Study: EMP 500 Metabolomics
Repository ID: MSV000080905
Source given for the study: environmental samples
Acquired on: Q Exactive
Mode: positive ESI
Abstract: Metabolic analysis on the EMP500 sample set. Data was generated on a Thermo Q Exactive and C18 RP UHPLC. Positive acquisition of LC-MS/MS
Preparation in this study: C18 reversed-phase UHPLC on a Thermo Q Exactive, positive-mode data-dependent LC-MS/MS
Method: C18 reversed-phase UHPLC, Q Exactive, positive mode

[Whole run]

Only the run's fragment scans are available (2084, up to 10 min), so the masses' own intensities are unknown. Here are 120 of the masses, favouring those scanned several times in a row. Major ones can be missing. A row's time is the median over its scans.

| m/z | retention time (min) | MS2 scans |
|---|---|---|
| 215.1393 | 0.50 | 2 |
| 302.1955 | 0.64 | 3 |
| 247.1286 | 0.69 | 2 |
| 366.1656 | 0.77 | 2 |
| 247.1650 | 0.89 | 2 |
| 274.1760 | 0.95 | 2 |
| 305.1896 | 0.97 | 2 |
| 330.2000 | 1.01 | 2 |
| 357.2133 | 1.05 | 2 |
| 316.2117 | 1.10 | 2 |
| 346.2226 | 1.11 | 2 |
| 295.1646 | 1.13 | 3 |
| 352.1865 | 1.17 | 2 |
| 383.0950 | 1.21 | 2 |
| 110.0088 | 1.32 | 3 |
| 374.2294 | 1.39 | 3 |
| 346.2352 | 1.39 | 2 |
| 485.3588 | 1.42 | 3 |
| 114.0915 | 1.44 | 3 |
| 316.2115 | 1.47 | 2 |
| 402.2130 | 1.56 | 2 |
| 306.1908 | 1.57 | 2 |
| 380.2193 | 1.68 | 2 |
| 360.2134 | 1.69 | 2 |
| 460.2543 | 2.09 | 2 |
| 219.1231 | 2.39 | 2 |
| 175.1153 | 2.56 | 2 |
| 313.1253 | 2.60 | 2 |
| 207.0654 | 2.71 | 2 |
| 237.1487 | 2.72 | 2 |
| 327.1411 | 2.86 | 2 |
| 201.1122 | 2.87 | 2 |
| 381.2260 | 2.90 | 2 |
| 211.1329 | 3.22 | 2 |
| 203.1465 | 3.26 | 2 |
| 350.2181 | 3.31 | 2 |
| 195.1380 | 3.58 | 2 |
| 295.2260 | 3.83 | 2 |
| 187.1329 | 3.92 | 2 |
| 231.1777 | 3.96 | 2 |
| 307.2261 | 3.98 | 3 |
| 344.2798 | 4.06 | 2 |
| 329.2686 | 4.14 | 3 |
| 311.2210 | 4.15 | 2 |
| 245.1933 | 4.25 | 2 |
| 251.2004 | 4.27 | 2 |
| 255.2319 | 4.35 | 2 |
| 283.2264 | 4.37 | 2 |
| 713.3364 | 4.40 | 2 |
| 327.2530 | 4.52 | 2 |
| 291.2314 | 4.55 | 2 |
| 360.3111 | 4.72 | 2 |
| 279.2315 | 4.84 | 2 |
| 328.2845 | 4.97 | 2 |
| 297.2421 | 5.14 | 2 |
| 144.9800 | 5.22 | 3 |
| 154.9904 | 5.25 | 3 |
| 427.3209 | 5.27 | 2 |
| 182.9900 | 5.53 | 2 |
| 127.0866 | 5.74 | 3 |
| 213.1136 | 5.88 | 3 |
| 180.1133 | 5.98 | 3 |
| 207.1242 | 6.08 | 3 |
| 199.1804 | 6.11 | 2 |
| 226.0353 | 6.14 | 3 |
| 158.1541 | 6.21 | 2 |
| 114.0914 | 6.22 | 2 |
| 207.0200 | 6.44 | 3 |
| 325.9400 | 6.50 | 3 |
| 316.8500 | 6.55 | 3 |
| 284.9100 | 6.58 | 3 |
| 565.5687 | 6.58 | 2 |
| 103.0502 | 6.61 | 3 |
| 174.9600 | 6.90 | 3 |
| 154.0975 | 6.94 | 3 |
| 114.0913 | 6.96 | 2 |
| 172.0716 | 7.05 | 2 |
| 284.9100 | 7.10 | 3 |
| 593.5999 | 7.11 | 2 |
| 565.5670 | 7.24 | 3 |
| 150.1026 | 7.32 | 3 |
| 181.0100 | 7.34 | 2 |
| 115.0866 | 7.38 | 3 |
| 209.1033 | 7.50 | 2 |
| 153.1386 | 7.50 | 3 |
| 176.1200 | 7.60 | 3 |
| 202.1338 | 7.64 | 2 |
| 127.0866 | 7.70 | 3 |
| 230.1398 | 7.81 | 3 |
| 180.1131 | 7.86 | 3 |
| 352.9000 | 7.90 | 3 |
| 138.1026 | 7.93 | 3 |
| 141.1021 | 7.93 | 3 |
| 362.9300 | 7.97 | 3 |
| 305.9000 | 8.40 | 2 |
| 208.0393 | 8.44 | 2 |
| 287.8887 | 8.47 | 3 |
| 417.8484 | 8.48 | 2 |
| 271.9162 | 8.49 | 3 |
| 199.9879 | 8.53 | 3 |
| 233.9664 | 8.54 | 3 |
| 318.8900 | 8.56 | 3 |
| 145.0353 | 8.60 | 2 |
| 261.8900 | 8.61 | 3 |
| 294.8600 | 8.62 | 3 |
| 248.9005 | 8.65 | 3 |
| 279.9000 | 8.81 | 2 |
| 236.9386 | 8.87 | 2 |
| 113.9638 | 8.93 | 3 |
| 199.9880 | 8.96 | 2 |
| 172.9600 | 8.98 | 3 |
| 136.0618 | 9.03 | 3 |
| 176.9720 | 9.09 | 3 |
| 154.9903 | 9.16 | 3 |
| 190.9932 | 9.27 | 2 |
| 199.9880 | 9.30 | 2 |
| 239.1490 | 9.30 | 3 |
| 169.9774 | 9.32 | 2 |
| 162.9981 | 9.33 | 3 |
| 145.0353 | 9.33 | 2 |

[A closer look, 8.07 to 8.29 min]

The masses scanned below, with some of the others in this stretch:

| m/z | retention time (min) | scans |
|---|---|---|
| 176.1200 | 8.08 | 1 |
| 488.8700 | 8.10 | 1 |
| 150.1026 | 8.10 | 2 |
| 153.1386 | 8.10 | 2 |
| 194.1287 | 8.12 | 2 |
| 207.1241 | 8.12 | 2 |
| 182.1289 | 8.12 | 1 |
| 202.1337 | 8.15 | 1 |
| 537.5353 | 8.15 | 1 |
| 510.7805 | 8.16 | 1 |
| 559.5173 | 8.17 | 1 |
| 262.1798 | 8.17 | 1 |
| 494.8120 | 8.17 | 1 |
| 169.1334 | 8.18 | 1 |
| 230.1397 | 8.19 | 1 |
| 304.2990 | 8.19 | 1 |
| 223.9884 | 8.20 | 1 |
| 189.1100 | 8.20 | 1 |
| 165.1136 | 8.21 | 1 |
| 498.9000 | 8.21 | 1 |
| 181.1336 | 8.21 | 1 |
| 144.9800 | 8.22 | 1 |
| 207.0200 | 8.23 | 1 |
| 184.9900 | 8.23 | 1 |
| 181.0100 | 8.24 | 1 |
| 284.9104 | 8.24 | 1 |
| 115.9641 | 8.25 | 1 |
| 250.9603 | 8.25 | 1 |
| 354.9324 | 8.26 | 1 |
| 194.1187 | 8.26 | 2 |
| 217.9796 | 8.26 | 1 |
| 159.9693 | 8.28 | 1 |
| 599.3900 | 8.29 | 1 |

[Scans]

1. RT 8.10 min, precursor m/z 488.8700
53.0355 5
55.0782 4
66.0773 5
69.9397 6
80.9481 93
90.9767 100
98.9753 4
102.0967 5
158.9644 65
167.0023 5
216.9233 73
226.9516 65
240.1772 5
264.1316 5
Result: Reads as inorganic or metal-containing ion. (p = 0.80)

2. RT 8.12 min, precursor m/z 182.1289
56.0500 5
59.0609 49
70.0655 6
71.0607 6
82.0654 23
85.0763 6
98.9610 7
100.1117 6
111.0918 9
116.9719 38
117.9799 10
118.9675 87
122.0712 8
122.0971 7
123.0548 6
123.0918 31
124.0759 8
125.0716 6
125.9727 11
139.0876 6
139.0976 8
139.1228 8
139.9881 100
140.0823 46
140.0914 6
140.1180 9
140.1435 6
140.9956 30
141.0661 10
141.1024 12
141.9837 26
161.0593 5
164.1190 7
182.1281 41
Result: Ion formula C9H16N3O+; adduct and structure open. A better scan would help confirm this. Much of the strong signal is not assigned to this ion.

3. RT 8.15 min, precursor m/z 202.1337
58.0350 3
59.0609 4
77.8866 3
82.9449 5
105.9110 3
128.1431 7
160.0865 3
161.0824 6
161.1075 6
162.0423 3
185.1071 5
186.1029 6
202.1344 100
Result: Ion formula probably C12H16N3+.

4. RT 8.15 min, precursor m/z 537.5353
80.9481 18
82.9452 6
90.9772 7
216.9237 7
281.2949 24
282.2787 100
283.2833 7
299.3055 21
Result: Likely N-[2-(hexadecanoylamino)ethyl]hexadecanamide, CCCCCCCCCCCCCCCC(=O)NCCNC(=O)CCCCCCCCCCCCCCC or a close isomer (C34H68N2O2, [M+H]+). (p = 0.72). Class: Fatty Acyls.
Peaks: 281.2949 C18H37N2+ | 282.2787 C18H36NO+ | 299.3055 C18H39N2O+

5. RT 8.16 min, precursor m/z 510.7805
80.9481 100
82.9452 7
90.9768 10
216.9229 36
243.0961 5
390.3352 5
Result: Reads as inorganic or metal-containing ion. (p = 0.80)

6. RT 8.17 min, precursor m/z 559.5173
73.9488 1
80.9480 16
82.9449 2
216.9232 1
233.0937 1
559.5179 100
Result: Reads as inorganic or metal-containing ion. A better scan would help confirm this. (p = 0.76)

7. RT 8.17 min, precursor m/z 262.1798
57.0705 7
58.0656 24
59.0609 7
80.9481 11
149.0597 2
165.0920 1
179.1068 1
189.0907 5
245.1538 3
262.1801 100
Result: C16H24NO2+; most likely C16H23NO2 as [M+H]+. No structure assigned. A better scan would help confirm this. (p = 0.75).
Peaks: 57.0705 C4H9+ | 58.0656 C3H8N+ | 149.0597 C9H9O2+ | 165.0920 C10H13O2+ (loss of C6H11N) | 179.1068 C11H15O2+ (loss of C5H9N) | 189.0907 C12H13O2+ (loss of C4H11N) | 245.1538 C16H21O2+ (loss of NH3) | 262.1801 C16H24NO2+ (precursor)

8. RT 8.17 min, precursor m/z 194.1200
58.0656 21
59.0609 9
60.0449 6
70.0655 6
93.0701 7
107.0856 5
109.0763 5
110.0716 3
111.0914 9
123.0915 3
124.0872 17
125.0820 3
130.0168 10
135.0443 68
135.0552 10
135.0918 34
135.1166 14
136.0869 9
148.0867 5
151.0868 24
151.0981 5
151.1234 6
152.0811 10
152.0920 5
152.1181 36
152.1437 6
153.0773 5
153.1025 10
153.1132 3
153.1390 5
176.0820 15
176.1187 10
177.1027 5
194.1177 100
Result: Low-mass fragments fit 60.0449 C2H6NO+, 58.0656 C3H8N+.

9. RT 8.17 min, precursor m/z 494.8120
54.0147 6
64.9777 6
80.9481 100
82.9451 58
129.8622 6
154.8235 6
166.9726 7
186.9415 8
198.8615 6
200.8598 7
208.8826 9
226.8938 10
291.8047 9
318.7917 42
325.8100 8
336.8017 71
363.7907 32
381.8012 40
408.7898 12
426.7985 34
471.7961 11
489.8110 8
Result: Reads as inorganic or metal-containing ion. (p = 0.80)

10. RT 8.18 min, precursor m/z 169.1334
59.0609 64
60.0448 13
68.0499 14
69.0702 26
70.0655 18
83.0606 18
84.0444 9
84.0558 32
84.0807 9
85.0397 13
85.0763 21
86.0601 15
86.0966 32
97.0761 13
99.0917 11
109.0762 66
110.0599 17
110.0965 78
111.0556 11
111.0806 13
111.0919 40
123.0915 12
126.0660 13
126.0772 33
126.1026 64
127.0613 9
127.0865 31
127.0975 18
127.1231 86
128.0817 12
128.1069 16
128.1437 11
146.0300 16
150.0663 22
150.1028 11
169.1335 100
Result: C9H17N2O+; most likely C9H16N2O as [M+H]+. No structure assigned. (p = 0.82).
Peaks: 59.0609 C2H7N2+ | 60.0448 C2H6NO+ | 68.0499 C4H6N+ | 69.0702 C5H9+ | 70.0655 C4H8N+ (loss of C5H9NO) | 83.0606 C4H7N2+ (loss of C5H10O) | 84.0444 C4H6NO+ (loss of C5H11N) | 84.0807 C5H10N+ (loss of C4H7NO) | 85.0397 C3H5N2O+ (loss of C6H12) | 85.0763 C4H9N2+ (loss of C5H8O) | 86.0601 C4H8NO+ (loss of C5H9N) | 86.0966 C5H12N+ (loss of C4H5NO) | 97.0761 C5H9N2+ (loss of C4H8O) | 99.0917 C5H11N2+ (loss of C4H6O) | 109.0762 C6H9N2+ (loss of C3H8O) | 110.0599 C6H8NO+ (loss of C3H9N) | 110.0965 C7H12N+ (loss of C2H5NO) | 111.0556 C5H7N2O+ (loss of C4H10) | 111.0806 C7H11O+ (loss of C2H6N2) | 111.0919 C6H11N2+ (loss of C3H6O) | 123.0915 C7H11N2+ (loss of C2H6O) | 127.0865 C6H11N2O+ (loss of C3H6) | 127.1231 C7H15N2+ (loss of C2H2O) | 128.1069 C7H14NO+ (loss of C2H3N) | 169.1335 C9H17N2O+ (precursor)

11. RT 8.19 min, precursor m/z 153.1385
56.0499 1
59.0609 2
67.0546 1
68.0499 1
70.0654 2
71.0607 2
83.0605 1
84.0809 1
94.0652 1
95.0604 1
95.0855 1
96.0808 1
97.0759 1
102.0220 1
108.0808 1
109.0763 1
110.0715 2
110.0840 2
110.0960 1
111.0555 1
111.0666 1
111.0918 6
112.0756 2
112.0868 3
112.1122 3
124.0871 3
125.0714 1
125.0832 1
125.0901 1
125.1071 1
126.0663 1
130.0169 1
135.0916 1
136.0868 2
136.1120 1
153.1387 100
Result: Ion formula C9H17N2+; adduct and structure open. (p = 0.96).
Peaks: 56.0499 C3H6N+ (loss of C6H11N) | 59.0609 C2H7N2+ (loss of C7H10) | 67.0546 C5H7+ (loss of C4H10N2) | 68.0499 C4H6N+ (loss of C5H11N) | 70.0654 C4H8N+ (loss of C5H9N) | 71.0607 C3H7N2+ (loss of C6H10) | 83.0605 C4H7N2+ (loss of C5H10) | 84.0809 C5H10N+ (loss of C4H7N) | 94.0652 C6H8N+ (loss of C3H9N) | 95.0604 C5H7N2+ (loss of C4H10) | 95.0855 C7H11+ (loss of C2H6N2) | 96.0808 C6H10N+ (loss of C3H7N) | 97.0759 C5H9N2+ (loss of C4H8) | 108.0808 C7H10N+ (loss of C2H7N) | 109.0763 C6H9N2+ (loss of C3H8) | 110.0960 C7H12N+ (loss of C2H5N) | 111.0918 C6H11N2+ (loss of C3H6) | 112.1122 C7H14N+ (loss of C2H3N) | 125.1071 C7H13N2+ (loss of C2H4) | 136.1120 C9H14N+ (loss of NH3) | 153.1387 C9H17N2+ (precursor)

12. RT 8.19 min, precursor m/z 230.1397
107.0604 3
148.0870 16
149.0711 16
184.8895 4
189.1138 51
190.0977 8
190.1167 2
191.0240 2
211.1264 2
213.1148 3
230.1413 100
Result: Ion formula C12H16N5+; adduct and structure open. (p = 0.94).
Peaks: 107.0604 C6H7N2+ | 148.0870 C8H10N3+ (loss of C4H6N2) | 189.1138 C10H13N4+ (loss of C2H3N) | 213.1148 C12H13N4+ (loss of NH3) | 230.1413 C12H16N5+ (precursor)

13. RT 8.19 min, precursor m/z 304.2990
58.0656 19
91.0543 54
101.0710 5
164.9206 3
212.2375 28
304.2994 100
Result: Benzododecinium, CCCCCCCCCCCC[N+](C)(C)Cc1ccccc1 or a close isomer (C21H38N, [M]+). (p = 0.95).
Structure candidates for C21H38N [M]+, most likely first: Benzododecinium, CCCCCCCCCCCC[N+](C)(C)Cc1ccccc1 48% | none of these 52%
Peaks: 58.0656 C3H8N+ | 91.0543 C7H7+ | 212.2375 C14H30N+ (loss of C7H8) | 304.2994 C21H38N+ (precursor)

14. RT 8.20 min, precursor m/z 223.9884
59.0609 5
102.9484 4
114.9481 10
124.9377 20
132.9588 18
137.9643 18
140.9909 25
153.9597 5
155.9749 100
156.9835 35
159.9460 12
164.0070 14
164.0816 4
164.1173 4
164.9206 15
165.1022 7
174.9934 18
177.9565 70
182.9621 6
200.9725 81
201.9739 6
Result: Reads as inorganic or metal-containing ion. (p = 0.80)

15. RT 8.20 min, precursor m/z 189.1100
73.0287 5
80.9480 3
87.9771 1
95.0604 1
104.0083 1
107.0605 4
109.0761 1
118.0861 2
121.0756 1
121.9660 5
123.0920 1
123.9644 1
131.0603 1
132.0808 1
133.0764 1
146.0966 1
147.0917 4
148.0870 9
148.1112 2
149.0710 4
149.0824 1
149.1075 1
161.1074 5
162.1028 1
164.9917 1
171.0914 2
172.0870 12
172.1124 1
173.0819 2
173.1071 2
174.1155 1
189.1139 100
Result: Low-mass fragments fit 121.0756 C7H9N2+, 118.0861 C5H12NO2+, 109.0761 C6H9N2+, 107.0605 C6H7N2+, 95.0604 C5H7N2+.

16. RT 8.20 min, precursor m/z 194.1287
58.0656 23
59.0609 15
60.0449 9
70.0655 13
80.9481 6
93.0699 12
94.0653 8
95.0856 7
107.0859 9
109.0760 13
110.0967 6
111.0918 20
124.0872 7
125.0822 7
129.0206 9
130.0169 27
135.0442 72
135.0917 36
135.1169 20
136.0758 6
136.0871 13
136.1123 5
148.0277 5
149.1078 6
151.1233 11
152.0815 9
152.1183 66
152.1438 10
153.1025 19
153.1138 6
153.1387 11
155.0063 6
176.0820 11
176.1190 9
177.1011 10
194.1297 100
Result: C10H16N3O+; most likely C10H15N3O as [M+H]+. No structure assigned. (p = 0.84).
Peaks: 58.0656 C3H8N+ | 59.0609 C2H7N2+ | 60.0449 C2H6NO+ | 70.0655 C4H8N+ | 93.0699 C7H9+ | 94.0653 C6H8N+ | 95.0856 C7H11+ (loss of C3H5N3O) | 107.0859 C8H11+ (loss of C2H5N3O) | 109.0760 C6H9N2+ (loss of C4H7NO) | 110.0967 C7H12N+ (loss of C3H4N2O) | 111.0918 C6H11N2+ (loss of C4H5NO) | 124.0872 C6H10N3+ (loss of C4H6O) | 135.0917 C8H11N2+ (loss of C2H5NO) | 136.0758 C8H10NO+ (loss of C2H6N2) | 136.0871 C7H10N3+ (loss of C3H6O) | 136.1123 C9H14N+ (loss of CH2N2O) | 149.1078 C9H13N2+ (loss of CH3NO) | 151.1233 C9H15N2+ (loss of HNCO) | 152.0815 C7H10N3O+ (loss of C3H6) | 152.1183 C8H14N3+ (loss of C2H2O) | 153.1025 C8H13N2O+ (loss of C2H3N) | 176.1190 C10H14N3+ (loss of H2O) | 194.1297 C10H16N3O+ (precursor)

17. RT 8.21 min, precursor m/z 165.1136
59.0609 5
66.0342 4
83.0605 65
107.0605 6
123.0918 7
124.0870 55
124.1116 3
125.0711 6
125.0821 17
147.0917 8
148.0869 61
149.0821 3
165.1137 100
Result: Ion formula C8H13N4+; adduct and structure open. (p = 1.00).
Peaks: 59.0609 C2H7N2+ | 66.0342 C4H4N+ (loss of C4H9N3) | 83.0605 C4H7N2+ (loss of C4H6N2) | 107.0605 C6H7N2+ (loss of C2H6N2) | 123.0918 C7H11N2+ (loss of CH2N2) | 124.0870 C6H10N3+ (loss of C2H3N) | 125.0821 C5H9N4+ (loss of C3H4) | 148.0869 C8H10N3+ (loss of NH3) | 149.0821 C7H9N4+ (loss of CH4) | 165.1137 C8H13N4+ (precursor)

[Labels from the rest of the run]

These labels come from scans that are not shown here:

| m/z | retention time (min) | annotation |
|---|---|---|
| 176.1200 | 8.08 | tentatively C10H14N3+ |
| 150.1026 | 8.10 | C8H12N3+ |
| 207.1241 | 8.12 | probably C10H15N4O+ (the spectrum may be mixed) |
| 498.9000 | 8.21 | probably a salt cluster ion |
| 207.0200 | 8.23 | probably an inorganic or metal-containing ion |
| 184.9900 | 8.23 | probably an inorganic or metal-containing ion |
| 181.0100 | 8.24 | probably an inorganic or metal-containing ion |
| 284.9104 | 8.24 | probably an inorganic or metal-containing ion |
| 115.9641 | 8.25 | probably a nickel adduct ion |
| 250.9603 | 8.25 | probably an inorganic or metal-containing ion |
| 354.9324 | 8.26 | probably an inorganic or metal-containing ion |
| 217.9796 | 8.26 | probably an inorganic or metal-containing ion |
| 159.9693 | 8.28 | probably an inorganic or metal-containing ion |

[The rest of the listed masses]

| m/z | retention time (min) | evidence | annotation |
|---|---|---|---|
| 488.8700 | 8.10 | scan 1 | probably an inorganic or metal-containing ion |
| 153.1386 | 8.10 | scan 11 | C9H17N2+ |
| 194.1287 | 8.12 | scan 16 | probably C10H15N3O [M+H]+ |
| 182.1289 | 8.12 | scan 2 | probably C9H16N3O+ (the spectrum may be mixed) |
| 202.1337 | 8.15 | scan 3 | tentatively C12H16N3+ |
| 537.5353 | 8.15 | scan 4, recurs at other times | likely N-[2-(hexadecanoylamino)ethyl]hexadecanamide or an isomer, C34H68N2O2 [M+H]+, usually a lab contaminant (perhaps background, or a peak's tail) |
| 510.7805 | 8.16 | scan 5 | probably an inorganic or metal-containing ion |
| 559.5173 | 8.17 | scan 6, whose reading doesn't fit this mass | not assigned |
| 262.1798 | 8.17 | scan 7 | probably C16H23NO2 [M+H]+ |
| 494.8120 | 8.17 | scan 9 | probably an inorganic or metal-containing ion |
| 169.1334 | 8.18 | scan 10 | probably C9H16N2O [M+H]+ |
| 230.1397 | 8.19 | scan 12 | C12H16N5+ |
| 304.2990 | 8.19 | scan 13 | Benzododecinium or an isomer, C21H38N [M]+, usually a lab contaminant |
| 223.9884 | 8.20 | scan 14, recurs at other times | probably an inorganic or metal-containing ion (perhaps background, or a peak's tail) |
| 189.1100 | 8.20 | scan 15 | not assigned |
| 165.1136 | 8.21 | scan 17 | C8H13N4+ |
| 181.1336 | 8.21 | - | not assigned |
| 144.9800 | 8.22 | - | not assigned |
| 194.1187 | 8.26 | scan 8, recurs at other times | not assigned (perhaps background, or a peak's tail) |
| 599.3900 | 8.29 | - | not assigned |